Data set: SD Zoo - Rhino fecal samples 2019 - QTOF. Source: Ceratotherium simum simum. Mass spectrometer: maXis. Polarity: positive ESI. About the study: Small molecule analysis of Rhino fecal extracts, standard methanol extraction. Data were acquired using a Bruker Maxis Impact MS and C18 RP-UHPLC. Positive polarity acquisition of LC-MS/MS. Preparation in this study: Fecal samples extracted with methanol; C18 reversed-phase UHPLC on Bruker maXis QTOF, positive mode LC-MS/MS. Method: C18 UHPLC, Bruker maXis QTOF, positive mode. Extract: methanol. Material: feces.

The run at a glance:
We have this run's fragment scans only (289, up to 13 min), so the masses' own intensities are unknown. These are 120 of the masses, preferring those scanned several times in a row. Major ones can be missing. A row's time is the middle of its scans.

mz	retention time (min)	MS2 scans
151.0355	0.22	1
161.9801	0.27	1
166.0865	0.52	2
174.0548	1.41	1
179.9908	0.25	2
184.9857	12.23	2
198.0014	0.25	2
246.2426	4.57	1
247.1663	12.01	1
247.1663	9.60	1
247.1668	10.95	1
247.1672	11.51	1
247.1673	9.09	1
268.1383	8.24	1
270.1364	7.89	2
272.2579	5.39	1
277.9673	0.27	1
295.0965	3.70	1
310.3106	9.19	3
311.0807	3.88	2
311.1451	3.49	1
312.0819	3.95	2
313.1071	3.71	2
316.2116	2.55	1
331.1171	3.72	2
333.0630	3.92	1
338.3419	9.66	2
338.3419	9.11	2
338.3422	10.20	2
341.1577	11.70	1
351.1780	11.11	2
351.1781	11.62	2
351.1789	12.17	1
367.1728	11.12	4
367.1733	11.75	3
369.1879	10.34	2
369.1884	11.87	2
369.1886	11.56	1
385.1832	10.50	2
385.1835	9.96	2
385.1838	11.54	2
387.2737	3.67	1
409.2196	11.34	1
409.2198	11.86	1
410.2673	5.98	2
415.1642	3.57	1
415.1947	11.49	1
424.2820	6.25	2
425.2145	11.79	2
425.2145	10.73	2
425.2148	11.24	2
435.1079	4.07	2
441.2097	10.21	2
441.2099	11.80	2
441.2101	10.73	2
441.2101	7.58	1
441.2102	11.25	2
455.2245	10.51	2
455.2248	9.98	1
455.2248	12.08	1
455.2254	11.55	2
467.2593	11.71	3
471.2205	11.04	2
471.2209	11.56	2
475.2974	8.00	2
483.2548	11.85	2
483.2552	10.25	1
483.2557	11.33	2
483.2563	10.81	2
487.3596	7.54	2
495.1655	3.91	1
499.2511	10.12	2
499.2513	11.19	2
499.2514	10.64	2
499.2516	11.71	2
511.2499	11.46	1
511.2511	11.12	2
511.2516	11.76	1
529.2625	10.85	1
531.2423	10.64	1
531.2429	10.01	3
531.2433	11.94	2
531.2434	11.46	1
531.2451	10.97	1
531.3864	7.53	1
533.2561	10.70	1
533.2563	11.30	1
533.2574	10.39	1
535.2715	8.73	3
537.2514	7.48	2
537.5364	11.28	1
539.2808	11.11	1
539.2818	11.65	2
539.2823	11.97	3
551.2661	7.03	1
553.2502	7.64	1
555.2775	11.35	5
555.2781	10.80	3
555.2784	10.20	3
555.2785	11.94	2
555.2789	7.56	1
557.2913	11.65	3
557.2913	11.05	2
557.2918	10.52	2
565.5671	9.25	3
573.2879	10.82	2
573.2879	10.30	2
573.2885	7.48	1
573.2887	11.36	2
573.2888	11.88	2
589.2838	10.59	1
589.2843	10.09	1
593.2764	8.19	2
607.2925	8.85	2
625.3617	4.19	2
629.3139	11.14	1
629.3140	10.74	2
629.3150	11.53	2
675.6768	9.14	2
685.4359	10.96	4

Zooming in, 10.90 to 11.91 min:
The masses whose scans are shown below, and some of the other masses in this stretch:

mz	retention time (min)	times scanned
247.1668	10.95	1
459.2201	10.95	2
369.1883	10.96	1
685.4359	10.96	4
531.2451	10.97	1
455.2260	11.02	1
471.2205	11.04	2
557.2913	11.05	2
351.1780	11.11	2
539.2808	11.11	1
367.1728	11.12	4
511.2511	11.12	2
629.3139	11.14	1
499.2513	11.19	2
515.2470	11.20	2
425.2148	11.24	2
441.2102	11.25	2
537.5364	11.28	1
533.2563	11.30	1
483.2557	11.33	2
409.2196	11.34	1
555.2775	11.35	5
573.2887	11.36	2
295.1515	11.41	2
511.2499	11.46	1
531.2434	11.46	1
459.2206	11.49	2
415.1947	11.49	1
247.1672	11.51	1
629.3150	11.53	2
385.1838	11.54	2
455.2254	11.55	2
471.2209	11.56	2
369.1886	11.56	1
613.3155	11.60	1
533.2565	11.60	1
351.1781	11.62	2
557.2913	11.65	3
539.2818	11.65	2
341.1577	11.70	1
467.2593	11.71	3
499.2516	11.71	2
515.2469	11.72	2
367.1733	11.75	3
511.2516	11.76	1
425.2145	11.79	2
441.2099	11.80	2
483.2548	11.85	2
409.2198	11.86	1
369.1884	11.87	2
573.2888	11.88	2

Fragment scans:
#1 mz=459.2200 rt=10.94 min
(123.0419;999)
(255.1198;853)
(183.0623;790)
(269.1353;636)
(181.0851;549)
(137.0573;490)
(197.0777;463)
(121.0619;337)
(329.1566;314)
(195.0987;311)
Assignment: Tentative composition C20H36NaO10+. This ion alone may not settle the call. (p = 0.80).
Annotated peaks: 329.1566: C14H26NaO7+ | 269.1353: C12H22NaO5+

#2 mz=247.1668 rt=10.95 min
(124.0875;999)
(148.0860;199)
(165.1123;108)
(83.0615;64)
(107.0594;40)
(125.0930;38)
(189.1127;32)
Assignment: Tentative composition C12H19N6+. (p = 0.74).
Annotated peaks: 165.1123: C8H13N4+ | 148.0860: C8H10N3+ | 124.0875: C6H10N3+ | 83.0615: C4H7N2+

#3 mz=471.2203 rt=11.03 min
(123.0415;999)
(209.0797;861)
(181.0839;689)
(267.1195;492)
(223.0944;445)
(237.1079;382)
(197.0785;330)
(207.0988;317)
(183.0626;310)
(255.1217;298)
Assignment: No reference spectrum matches. Formula candidates: C21H36NaO10+ 0.12.

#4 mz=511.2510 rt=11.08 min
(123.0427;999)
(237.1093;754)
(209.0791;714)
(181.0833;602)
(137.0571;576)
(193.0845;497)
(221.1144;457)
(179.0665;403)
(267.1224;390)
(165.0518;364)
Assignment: Tentative composition C22H35N6O8+. This spectrum alone may not be enough to confirm it. (p = 0.64).
Candidates for C22H34N6O8 [M+H]+, with the chance of each: CC(NC(=O)C1CCCN1C(=O)CNC(=O)C1CC(O)CN1C(=O)C1CCCN1C(=O)CN)C(=O)O 0.39 | other 0.61

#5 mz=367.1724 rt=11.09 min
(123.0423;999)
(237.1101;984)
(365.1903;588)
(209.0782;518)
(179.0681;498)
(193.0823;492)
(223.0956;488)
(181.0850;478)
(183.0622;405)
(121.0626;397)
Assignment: Ion C17H28NaO7+, likely [M+Na]+ of C17H28O7; structure open. A better scan would help confirm this. (p = 0.73)

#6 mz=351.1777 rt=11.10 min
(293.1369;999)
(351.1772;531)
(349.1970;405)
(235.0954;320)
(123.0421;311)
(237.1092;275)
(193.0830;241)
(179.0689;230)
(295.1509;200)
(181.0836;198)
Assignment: Ion C17H28NaO6+, likely [M+Na]+ of C17H28O6; structure open. (p = 0.81).
Annotated peaks: 351.1772: C17H28NaO6+ precursor | 235.0954: C11H16NaO4+

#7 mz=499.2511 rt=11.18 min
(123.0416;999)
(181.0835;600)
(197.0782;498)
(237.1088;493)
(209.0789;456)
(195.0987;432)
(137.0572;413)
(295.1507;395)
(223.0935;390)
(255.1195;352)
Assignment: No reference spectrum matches. Formula candidates: C23H40NaO10+ 0.13.

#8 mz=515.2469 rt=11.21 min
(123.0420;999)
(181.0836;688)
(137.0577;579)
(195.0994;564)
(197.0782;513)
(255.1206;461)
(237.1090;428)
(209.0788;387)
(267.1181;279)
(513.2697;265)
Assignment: Tentative composition C21H35N6O9+. This spectrum alone may not be enough to confirm it. (p = 0.61)

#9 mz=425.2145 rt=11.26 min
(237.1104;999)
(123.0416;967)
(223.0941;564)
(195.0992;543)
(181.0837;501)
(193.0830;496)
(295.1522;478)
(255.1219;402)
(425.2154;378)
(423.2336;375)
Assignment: Ion C20H34NaO8+, likely [M+Na]+ of C20H34O8; structure open. (p = 0.89)

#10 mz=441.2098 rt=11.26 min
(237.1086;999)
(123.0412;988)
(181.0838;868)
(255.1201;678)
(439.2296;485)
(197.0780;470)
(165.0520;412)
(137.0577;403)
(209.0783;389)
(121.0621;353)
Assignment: Ion C20H34NaO9+, likely [M+Na]+ of C20H34O9; structure open. A better scan would help confirm this. (p = 0.81)

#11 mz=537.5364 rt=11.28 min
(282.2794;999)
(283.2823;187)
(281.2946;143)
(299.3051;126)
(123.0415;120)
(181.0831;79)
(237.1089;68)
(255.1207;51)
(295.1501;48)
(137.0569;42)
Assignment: Tentatively N-[2-(hexadecanoylamino)ethyl]hexadecanamide, CCCCCCCCCCCCCCCC(=O)NCCNC(=O)CCCCCCCCCCCCCCC or a related isomer (C34H68N2O2, [M+H]+). (p = 0.66). Class: Fatty Acyls.
Annotated peaks: 299.3051: C18H39N2O+ | 282.2794: C18H36NO+ | 281.2946: C18H37N2+

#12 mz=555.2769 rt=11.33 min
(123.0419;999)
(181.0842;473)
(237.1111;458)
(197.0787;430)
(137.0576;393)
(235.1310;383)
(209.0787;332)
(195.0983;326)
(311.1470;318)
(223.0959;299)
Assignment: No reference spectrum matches. Formula candidates: C26H44NaO11+ 0.09.

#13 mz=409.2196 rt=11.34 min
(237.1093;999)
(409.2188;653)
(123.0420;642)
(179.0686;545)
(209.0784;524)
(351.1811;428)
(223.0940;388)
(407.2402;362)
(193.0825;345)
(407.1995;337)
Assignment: Tentative composition C20H34NaO7+. This spectrum alone may not be enough to confirm it. (p = 0.65)

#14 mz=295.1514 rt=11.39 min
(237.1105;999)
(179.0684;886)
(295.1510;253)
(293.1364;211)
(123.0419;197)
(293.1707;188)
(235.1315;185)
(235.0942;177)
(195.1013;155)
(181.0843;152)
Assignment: Tentative composition C14H24NaO5+. (p = 0.80).
Annotated peaks: 235.0942: C11H16NaO4+
Candidates for C14H24O5 [M+Na]+, with the chance of each: 1,2-bis[(4S)-2,2-dimethyl-1,3-dioxolan-4-yl]but-3-en-2-ol, C=CC(O)(CC1COC(C)(C)O1)C1COC(C)(C)O1 0.16 | other 0.84

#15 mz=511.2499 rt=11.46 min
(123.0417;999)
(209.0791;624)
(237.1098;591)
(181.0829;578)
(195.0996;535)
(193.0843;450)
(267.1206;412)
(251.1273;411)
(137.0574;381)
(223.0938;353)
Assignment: Tentative composition C22H35N6O8+. This spectrum alone may not be enough to confirm it. (p = 0.60).
Candidates for C22H34N6O8 [M+H]+, with the chance of each: CC(NC(=O)C1CCCN1C(=O)CNC(=O)C1CC(O)CN1C(=O)C1CCCN1C(=O)CN)C(=O)O 0.39 | other 0.61

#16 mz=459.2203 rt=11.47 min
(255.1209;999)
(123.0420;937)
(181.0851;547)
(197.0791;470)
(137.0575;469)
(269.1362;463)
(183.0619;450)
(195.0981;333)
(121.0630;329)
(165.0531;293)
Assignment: Tentative composition C20H36NaO10+. This ion alone may not settle the call. (p = 0.62).
Annotated peaks: 269.1362: C12H22NaO5+

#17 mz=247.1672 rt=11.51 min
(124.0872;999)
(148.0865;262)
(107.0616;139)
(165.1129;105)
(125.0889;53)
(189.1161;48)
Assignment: Tentative composition C12H19N6+. (p = 0.74).
Annotated peaks: 165.1129: C8H13N4+ | 148.0865: C8H10N3+ | 124.0872: C6H10N3+ | 107.0616: C6H7N2+

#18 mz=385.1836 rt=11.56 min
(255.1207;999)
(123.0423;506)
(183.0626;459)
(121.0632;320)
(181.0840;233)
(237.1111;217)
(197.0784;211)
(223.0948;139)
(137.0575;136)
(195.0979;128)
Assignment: Tentative composition C17H30NaO8+. (p = 0.60)

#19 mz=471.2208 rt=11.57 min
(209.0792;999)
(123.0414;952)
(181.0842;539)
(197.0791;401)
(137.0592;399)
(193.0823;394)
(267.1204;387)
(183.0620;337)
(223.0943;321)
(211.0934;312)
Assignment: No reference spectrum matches. Formula candidates: C21H36NaO10+ 0.14.

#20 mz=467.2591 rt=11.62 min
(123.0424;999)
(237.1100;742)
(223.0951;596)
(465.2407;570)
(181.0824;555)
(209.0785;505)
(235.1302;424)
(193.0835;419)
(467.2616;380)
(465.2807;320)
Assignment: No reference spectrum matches. Formula: undetermined.

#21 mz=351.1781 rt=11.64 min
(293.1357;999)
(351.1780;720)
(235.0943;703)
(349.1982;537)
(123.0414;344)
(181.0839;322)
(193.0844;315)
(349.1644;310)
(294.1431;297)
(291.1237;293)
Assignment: Ion C17H28NaO6+, likely [M+Na]+ of C17H28O6; structure open. (p = 0.82).
Annotated peaks: 351.1780: C17H28NaO6+ precursor | 293.1357: C14H22NaO5+ | 235.0943: C11H16NaO4+

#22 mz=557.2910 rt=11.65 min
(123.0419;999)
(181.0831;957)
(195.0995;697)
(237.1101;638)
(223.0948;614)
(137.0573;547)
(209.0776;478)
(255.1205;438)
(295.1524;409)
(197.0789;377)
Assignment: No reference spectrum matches. Formula candidates: C26H46NaO11+ 0.10.

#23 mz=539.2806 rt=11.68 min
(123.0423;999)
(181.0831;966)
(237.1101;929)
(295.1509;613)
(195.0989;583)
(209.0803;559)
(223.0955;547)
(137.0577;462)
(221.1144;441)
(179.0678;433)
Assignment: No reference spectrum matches. Formula candidates: C26H44NaO10+ 0.09.

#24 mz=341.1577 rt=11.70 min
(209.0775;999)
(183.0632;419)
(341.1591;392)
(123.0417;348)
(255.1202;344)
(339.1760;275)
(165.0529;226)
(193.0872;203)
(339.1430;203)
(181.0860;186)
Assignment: Tentative composition C15H26NaO7+. This ion alone may not settle the call. (p = 0.56)

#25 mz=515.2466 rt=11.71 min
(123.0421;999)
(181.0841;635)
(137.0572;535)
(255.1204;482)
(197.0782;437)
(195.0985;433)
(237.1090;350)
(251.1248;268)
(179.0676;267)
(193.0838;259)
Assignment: Tentative composition C21H35N6O9+. This spectrum alone may not be enough to confirm it. (p = 0.64)

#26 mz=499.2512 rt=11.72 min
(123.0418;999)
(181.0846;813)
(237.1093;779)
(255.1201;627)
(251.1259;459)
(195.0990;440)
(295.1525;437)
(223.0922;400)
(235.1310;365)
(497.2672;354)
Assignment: Tentative composition C23H40NaO10+. A better scan would help confirm this. (p = 0.70)

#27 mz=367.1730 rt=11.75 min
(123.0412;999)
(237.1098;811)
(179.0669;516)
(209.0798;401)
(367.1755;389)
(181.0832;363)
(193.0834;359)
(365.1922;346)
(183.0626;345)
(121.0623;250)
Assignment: Ion C17H28NaO7+, likely [M+Na]+ of C17H28O7; structure open. A better scan would help confirm this. (p = 0.76)

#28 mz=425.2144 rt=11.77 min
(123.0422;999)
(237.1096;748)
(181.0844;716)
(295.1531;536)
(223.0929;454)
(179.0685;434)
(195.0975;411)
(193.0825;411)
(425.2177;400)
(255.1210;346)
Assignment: Ion C20H34NaO8+, likely [M+Na]+ of C20H34O8; structure open. (p = 0.90)

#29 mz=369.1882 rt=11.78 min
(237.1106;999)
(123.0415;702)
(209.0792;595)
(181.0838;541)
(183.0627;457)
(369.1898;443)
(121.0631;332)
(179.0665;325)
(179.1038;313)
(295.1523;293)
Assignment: Ion C17H30NaO7+, likely [M+Na]+ of C17H30O7; structure open. (p = 0.80).
Annotated peaks: 369.1898: C17H30NaO7+ precursor | 179.1038: C9H16NaO2+

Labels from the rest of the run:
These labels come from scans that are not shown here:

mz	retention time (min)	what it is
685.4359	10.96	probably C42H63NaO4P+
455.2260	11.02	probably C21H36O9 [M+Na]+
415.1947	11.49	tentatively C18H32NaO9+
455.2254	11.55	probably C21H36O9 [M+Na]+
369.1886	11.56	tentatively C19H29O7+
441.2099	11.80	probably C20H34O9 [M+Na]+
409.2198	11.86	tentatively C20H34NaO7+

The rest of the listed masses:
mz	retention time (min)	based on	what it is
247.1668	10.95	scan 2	tentatively C12H19N6+
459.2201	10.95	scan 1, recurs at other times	tentatively C20H36NaO10+ (perhaps background, or a peak's tail)
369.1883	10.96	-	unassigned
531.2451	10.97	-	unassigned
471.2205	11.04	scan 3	unassigned
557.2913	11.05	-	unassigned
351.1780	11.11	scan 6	probably C17H28O6 [M+Na]+
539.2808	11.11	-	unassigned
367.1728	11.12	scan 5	probably C17H28O7 [M+Na]+
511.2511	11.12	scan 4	tentatively C22H35N6O8+
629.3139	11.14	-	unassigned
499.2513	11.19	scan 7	unassigned
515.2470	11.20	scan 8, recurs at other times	tentatively C21H35N6O9+ (perhaps background, or a peak's tail)
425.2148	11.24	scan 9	probably C20H34O8 [M+Na]+
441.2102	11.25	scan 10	probably C20H34O9 [M+Na]+
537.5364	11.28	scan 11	tentatively N-[2-(hexadecanoylamino)ethyl]hexadecanamide or an isomer, C34H68N2O2 [M+H]+, usually a lab contaminant
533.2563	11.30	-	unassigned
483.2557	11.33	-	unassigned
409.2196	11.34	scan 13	tentatively C20H34NaO7+
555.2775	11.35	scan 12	unassigned
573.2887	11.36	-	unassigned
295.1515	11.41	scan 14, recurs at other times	tentatively C14H24NaO5+ (perhaps background, or a peak's tail)
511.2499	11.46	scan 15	tentatively C22H35N6O8+
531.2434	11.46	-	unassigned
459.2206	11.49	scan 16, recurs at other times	tentatively C20H36NaO10+ (perhaps background, or a peak's tail)
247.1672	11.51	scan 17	tentatively C12H19N6+
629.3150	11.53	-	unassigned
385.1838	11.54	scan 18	tentatively C17H30NaO8+
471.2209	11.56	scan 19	unassigned
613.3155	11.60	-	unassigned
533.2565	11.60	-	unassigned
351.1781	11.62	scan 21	probably C17H28O6 [M+Na]+
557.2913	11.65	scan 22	unassigned
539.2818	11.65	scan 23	unassigned
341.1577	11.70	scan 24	tentatively C15H26NaO7+
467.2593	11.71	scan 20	unassigned
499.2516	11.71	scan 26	tentatively C23H40NaO10+
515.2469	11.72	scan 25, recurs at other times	tentatively C21H35N6O9+ (perhaps background, or a peak's tail)
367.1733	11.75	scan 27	probably C17H28O7 [M+Na]+
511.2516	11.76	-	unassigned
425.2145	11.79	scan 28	probably C20H34O8 [M+Na]+
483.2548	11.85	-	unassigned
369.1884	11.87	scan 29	probably C17H30O7 [M+Na]+
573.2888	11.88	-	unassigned